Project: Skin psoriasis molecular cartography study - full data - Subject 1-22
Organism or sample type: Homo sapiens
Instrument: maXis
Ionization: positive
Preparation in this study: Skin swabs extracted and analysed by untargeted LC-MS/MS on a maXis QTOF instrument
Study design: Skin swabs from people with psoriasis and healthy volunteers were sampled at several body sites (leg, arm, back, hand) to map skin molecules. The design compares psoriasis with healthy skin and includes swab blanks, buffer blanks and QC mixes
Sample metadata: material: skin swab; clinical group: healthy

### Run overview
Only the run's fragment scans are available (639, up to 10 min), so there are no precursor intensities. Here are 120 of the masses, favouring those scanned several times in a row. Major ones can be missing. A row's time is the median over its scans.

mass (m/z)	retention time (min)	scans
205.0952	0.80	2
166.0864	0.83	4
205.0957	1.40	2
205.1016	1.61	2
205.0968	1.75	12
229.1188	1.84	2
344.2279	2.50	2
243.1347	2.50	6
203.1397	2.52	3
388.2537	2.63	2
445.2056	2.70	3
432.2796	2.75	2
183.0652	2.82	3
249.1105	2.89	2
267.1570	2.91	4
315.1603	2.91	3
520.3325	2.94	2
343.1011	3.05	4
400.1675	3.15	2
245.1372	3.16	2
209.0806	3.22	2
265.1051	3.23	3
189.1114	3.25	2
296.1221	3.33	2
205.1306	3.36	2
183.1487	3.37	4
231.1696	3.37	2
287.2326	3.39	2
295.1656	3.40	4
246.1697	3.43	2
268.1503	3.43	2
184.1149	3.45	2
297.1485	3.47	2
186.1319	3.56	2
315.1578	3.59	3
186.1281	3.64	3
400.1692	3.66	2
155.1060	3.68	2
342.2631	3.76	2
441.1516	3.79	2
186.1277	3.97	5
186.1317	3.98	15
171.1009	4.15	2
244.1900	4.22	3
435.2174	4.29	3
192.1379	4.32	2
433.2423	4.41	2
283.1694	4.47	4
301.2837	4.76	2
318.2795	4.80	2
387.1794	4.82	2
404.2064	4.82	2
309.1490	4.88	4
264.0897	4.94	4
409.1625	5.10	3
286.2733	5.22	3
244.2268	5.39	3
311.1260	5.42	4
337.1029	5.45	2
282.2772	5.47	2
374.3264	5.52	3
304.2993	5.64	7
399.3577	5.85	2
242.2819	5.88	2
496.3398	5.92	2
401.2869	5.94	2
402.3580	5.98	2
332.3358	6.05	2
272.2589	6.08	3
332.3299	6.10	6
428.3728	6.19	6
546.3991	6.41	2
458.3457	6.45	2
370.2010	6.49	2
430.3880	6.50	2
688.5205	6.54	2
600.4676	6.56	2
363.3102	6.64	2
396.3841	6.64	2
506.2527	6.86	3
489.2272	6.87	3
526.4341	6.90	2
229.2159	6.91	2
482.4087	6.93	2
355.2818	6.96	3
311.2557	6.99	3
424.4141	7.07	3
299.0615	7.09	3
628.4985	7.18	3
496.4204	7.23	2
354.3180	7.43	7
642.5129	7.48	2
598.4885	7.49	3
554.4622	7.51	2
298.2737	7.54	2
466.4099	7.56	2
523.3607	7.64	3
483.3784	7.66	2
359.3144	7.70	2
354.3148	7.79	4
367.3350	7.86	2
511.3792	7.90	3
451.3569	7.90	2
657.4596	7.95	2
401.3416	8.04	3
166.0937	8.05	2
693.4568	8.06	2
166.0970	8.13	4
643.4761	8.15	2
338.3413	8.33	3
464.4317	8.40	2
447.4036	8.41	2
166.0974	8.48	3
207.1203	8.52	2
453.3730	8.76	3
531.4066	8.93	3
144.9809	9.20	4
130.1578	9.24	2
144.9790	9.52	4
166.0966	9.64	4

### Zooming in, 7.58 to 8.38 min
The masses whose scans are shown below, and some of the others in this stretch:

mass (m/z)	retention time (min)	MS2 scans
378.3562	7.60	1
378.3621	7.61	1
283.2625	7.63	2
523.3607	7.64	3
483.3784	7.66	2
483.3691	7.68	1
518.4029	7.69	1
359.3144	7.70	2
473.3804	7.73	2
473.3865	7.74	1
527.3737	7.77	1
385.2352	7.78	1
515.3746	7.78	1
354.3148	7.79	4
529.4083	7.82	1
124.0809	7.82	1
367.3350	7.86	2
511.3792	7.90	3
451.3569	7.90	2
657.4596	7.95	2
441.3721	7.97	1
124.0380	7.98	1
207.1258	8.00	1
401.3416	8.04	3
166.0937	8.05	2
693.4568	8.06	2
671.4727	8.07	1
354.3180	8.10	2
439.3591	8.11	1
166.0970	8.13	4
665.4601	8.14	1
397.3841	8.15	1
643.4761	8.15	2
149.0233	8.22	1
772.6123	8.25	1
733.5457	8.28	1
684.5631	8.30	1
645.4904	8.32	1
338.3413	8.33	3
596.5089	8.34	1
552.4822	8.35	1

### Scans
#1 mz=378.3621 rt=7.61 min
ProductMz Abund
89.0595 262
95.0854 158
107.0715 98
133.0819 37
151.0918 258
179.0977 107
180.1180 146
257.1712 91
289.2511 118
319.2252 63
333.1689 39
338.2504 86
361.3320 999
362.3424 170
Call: Low-mass fragments fit 95.0854 C7H11+, 89.0595 C4H9O2+. Often a marker: 89.0595 (polyethylene glycol unit); isomers are possible.

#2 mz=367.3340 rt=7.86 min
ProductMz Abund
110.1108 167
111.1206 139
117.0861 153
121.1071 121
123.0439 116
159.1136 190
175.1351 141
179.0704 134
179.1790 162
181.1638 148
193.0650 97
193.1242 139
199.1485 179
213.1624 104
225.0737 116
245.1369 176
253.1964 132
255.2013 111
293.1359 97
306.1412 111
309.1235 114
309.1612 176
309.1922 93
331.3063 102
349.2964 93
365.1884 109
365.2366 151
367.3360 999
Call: Ion formula C27H43+; adduct and structure open. A better scan would help confirm this. Much of the strong signal is not assigned to this ion.

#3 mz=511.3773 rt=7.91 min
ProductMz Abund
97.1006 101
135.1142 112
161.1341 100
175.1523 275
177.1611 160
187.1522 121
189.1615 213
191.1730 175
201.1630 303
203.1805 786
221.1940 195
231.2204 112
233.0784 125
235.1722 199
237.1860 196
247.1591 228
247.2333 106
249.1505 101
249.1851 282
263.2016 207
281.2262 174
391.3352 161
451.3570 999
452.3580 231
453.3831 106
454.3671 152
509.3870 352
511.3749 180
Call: Ion formula C33H51O4+; adduct and structure open.
Peak formulas, by exact mass: 511.3749 = precursor | 451.3570 = C31H47O2+ loss of C2H4O2 | 391.3352 = C29H43+ | 281.2262 = C21H29+ | 263.2016 = C17H27O2+ | 249.1851 = C16H25O2+ | 237.1860 = C15H25O2+ | 203.1805 = C15H23+ | 201.1630 = C15H21+ | 97.1006 = C7H13+

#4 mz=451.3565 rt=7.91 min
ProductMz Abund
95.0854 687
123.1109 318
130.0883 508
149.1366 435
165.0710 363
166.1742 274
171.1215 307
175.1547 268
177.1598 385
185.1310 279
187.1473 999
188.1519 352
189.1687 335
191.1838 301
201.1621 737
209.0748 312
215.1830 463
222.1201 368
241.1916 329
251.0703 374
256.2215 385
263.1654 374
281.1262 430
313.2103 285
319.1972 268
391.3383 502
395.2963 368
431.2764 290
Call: Neutral losses: C4H8 to 395.2963. Low-mass fragments fit 95.0854 C7H11+.

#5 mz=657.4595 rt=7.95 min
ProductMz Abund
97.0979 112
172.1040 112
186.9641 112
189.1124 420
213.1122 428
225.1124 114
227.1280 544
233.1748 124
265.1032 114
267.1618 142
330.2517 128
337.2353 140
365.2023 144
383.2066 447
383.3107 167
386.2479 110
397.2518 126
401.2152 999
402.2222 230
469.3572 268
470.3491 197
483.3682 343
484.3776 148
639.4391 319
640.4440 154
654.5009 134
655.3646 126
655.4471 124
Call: Best ion formula, uncertain: C36H65O10+.
Peak formulas, by exact mass: 483.3682 = C28H51O6+ | 402.2222 = C20H34O8+• | 401.2152 = C20H33O8+ | 383.2066 = C20H31O7+ | 337.2353 = C20H33O4+ | 233.1748 = C12H25O4+ | 227.1280 = C12H19O4+ | 225.1124 = C12H17O4+ | 213.1122 = C11H17O4+ | 189.1124 = C9H17O4+

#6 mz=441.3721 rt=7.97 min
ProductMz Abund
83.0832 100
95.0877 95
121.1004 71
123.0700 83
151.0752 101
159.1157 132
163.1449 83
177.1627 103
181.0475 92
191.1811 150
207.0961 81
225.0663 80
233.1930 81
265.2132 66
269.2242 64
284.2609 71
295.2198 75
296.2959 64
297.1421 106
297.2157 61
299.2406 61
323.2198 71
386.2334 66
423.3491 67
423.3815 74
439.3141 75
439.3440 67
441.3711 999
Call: Ion formula C30H49O2+; adduct and structure open.

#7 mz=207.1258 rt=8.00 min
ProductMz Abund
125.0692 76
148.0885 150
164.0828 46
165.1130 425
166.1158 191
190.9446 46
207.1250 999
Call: Best ion formula, uncertain: C8H20N2O2P+. This ion alone may not settle the call.

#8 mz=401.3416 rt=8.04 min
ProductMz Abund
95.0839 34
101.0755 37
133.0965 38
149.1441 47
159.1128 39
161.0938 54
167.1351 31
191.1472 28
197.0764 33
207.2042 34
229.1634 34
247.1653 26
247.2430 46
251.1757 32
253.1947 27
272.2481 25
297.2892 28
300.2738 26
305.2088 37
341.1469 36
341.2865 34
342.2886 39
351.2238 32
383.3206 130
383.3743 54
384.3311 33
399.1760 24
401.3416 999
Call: Best ion formula, uncertain: C27H45O2+.

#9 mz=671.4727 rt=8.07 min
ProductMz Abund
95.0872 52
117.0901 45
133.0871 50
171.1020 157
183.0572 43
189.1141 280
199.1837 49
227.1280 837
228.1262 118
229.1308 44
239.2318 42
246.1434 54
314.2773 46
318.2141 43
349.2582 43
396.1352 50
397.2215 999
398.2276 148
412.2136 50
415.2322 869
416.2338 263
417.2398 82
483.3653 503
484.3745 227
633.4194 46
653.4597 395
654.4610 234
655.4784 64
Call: Best ion formula, uncertain: C37H67O10+.
Peak formulas, by exact mass: 653.4597 = C37H65O9+ loss of H2O | 483.3653 = C28H51O6+ | 415.2322 = C21H35O8+ | 397.2215 = C21H33O7+ | 349.2582 = C18H37O6+ | 227.1280 = C12H19O4+ | 171.1020 = C9H15O3+ | 117.0901 = C6H13O2+

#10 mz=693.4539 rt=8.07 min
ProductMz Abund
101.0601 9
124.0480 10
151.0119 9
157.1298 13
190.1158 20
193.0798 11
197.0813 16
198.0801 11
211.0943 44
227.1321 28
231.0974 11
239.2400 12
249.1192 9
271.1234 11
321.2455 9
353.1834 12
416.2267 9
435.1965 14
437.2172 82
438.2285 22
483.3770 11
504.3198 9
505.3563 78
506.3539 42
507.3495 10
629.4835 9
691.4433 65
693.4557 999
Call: Ion formula C37H66NaO10+; adduct and structure open. A better scan would help confirm this.

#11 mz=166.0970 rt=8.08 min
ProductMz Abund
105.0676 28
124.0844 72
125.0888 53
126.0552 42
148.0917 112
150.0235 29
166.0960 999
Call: Best ion formula, uncertain: C8H12N3O+. A better scan would help confirm this.

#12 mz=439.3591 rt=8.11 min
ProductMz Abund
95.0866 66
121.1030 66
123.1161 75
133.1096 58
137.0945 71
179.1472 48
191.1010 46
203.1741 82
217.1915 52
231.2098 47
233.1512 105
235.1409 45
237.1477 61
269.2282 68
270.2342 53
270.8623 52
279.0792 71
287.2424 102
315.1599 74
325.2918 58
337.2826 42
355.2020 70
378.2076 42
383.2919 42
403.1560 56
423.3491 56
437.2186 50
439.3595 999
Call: Best ion formula, uncertain: C30H47O2+. A better scan would help confirm this.

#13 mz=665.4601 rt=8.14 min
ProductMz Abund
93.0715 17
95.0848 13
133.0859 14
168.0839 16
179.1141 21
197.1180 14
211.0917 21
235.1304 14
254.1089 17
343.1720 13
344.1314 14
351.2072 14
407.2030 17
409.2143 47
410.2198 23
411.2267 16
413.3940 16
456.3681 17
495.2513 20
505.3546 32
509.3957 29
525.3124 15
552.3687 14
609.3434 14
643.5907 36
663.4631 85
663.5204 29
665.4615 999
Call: Ion formula C36H66NaO9+; adduct and structure open. This ion alone may not settle the call.

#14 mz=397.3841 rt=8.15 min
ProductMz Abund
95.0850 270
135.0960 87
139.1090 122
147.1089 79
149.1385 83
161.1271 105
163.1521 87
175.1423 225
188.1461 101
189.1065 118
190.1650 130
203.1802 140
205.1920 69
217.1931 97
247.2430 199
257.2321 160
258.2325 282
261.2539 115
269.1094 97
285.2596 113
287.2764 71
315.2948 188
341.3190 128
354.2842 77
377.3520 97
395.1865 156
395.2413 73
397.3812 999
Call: Ion formula C29H49+; adduct and structure open. A better scan would help confirm this.

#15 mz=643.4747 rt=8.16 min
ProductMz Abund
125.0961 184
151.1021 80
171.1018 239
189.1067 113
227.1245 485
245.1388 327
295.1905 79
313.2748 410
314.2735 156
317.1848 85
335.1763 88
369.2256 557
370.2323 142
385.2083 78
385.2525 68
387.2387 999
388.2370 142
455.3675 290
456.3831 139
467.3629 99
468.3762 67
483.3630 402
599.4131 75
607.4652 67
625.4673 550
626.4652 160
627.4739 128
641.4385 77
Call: Best ion formula, uncertain: C36H67O9+.
Peak formulas, by exact mass: 625.4673 = C36H65O8+ loss of H2O | 599.4131 = C33H59O9+ loss of C3H8 | 387.2387 = C20H35O7+ | 370.2323 = C20H34O6+• | 369.2256 = C20H33O6+ | 313.2748 = C19H37O3+ | 295.1905 = C17H27O4+ | 245.1388 = C12H21O5+ | 171.1018 = C9H15O3+ | 125.0961 = C8H13O+

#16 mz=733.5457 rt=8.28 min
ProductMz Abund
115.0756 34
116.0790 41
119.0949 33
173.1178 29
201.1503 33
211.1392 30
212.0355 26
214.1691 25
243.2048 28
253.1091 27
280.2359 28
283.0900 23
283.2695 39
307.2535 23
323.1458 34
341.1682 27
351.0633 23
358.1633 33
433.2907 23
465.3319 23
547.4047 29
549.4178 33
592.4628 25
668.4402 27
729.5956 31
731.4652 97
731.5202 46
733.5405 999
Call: Best ion formula, uncertain: C38H78NaO11+. This ion alone may not settle the call.

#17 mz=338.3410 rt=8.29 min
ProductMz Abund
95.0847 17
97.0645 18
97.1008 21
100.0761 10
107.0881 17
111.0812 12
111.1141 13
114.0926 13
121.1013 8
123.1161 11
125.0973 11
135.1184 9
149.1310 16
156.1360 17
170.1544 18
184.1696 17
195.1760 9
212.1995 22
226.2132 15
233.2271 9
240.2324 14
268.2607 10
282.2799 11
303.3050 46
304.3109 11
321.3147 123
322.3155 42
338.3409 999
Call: Likely formula C22H43NO ([M+H]+, ion C22H44NO+). Likely class: Fatty Acyls.
Peak formulas, by exact mass: 338.3409 = precursor | 321.3147 = C22H41O+ loss of NH3 | 303.3050 = C22H39+ loss of H2O + NH3 | 282.2799 = C18H36NO+ loss of C4H8 | 240.2324 = C15H30NO+ loss of C7H14 | 212.1995 = C13H26NO+ | 184.1696 = C11H22NO+ | 170.1544 = C10H20NO+ | 123.1161 = C9H15+ | 121.1013 = C9H13+ | 111.0812 = C7H11O+ | 100.0761 = C5H10NO+ | 97.1008 = C7H13+ | 97.0645 = C6H9O+ | 95.0847 = C7H11+

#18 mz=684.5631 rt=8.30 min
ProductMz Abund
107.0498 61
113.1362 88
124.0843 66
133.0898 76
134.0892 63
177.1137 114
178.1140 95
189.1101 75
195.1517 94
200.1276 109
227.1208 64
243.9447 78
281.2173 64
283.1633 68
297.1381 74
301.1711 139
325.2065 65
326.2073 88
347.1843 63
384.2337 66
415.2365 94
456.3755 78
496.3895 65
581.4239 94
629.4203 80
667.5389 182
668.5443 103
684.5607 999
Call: Best ion formula, uncertain: C36H78NO10+. A better scan would help confirm this.

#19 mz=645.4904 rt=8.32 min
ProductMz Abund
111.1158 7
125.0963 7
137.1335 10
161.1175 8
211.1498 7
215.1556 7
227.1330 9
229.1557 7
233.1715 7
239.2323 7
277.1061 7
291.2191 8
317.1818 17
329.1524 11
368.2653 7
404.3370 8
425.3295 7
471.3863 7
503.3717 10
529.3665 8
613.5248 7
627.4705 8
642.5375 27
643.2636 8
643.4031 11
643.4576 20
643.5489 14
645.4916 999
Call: Best ion formula, uncertain: C34H70NaO9+. This ion alone may not settle the call.

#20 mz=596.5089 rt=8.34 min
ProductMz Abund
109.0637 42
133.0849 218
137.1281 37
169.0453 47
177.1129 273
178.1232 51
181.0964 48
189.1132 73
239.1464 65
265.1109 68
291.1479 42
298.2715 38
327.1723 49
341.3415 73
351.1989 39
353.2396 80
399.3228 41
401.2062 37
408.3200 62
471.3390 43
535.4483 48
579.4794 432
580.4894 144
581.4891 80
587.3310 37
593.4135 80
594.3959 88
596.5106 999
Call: Best ion formula, uncertain: C32H70NO8+.
Possible structures for C32H66O8 [M+NH4]+ (probability): 0.21 CCCCCCCCCCCCCCCCCCOCCOCCOCCOCCOCCOCCOCCO | 0.79 something else
Peak formulas, by exact mass: 596.5106 = precursor | 579.4794 = C32H67O8+ loss of NH3 | 298.2715 = C18H36NO2+ | 189.1132 = C9H17O4+ | 178.1232 = C11H16NO+ | 109.0637 = C7H9O+

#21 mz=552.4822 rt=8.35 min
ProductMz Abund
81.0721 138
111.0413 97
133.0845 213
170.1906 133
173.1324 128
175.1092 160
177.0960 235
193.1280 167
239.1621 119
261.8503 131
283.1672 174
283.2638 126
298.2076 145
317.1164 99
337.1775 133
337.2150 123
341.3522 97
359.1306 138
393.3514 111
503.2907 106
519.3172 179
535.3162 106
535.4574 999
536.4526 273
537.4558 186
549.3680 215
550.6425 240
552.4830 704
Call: Best ion formula, uncertain: C30H66NO7+. A better scan would help confirm this.

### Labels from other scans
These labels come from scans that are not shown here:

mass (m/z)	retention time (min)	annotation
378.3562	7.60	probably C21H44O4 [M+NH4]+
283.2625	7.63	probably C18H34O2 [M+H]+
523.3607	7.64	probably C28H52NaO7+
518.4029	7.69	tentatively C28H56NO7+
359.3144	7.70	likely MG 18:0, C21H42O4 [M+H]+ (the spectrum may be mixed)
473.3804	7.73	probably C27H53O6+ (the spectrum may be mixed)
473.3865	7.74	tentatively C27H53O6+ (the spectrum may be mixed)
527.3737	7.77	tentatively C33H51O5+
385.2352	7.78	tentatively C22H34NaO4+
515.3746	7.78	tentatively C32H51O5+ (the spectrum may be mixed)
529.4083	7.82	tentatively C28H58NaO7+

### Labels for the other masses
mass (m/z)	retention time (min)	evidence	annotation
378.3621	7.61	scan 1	unknown
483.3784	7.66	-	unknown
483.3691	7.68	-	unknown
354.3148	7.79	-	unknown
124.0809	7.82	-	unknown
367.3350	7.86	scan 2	probably C27H43+ (the spectrum may be mixed)
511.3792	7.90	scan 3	C33H51O4+
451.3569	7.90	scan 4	unknown
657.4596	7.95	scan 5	tentatively C36H65O10+
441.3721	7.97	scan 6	probably C30H49O2+
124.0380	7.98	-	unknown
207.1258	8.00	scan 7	tentatively C8H20N2O2P+
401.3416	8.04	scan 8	tentatively C27H45O2+
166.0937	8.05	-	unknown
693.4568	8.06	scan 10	probably C37H66NaO10+
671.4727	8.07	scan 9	tentatively C37H67O10+
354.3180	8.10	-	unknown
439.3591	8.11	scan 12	tentatively C30H47O2+
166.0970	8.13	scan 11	tentatively C8H12N3O+
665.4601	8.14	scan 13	probably C36H66NaO9+
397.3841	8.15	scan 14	probably C29H49+
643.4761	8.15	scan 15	tentatively C36H67O9+
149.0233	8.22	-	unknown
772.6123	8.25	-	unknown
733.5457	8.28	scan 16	tentatively C38H78NaO11+
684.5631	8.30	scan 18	tentatively C36H78NO10+
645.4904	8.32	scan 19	tentatively C34H70NaO9+
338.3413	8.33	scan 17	probably C22H43NO [M+H]+
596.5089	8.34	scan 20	tentatively C32H70NO8+, in a PEG-type series, so probably a contaminant
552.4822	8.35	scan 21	tentatively C30H66NO7+, in a PEG-type series, so probably a contaminant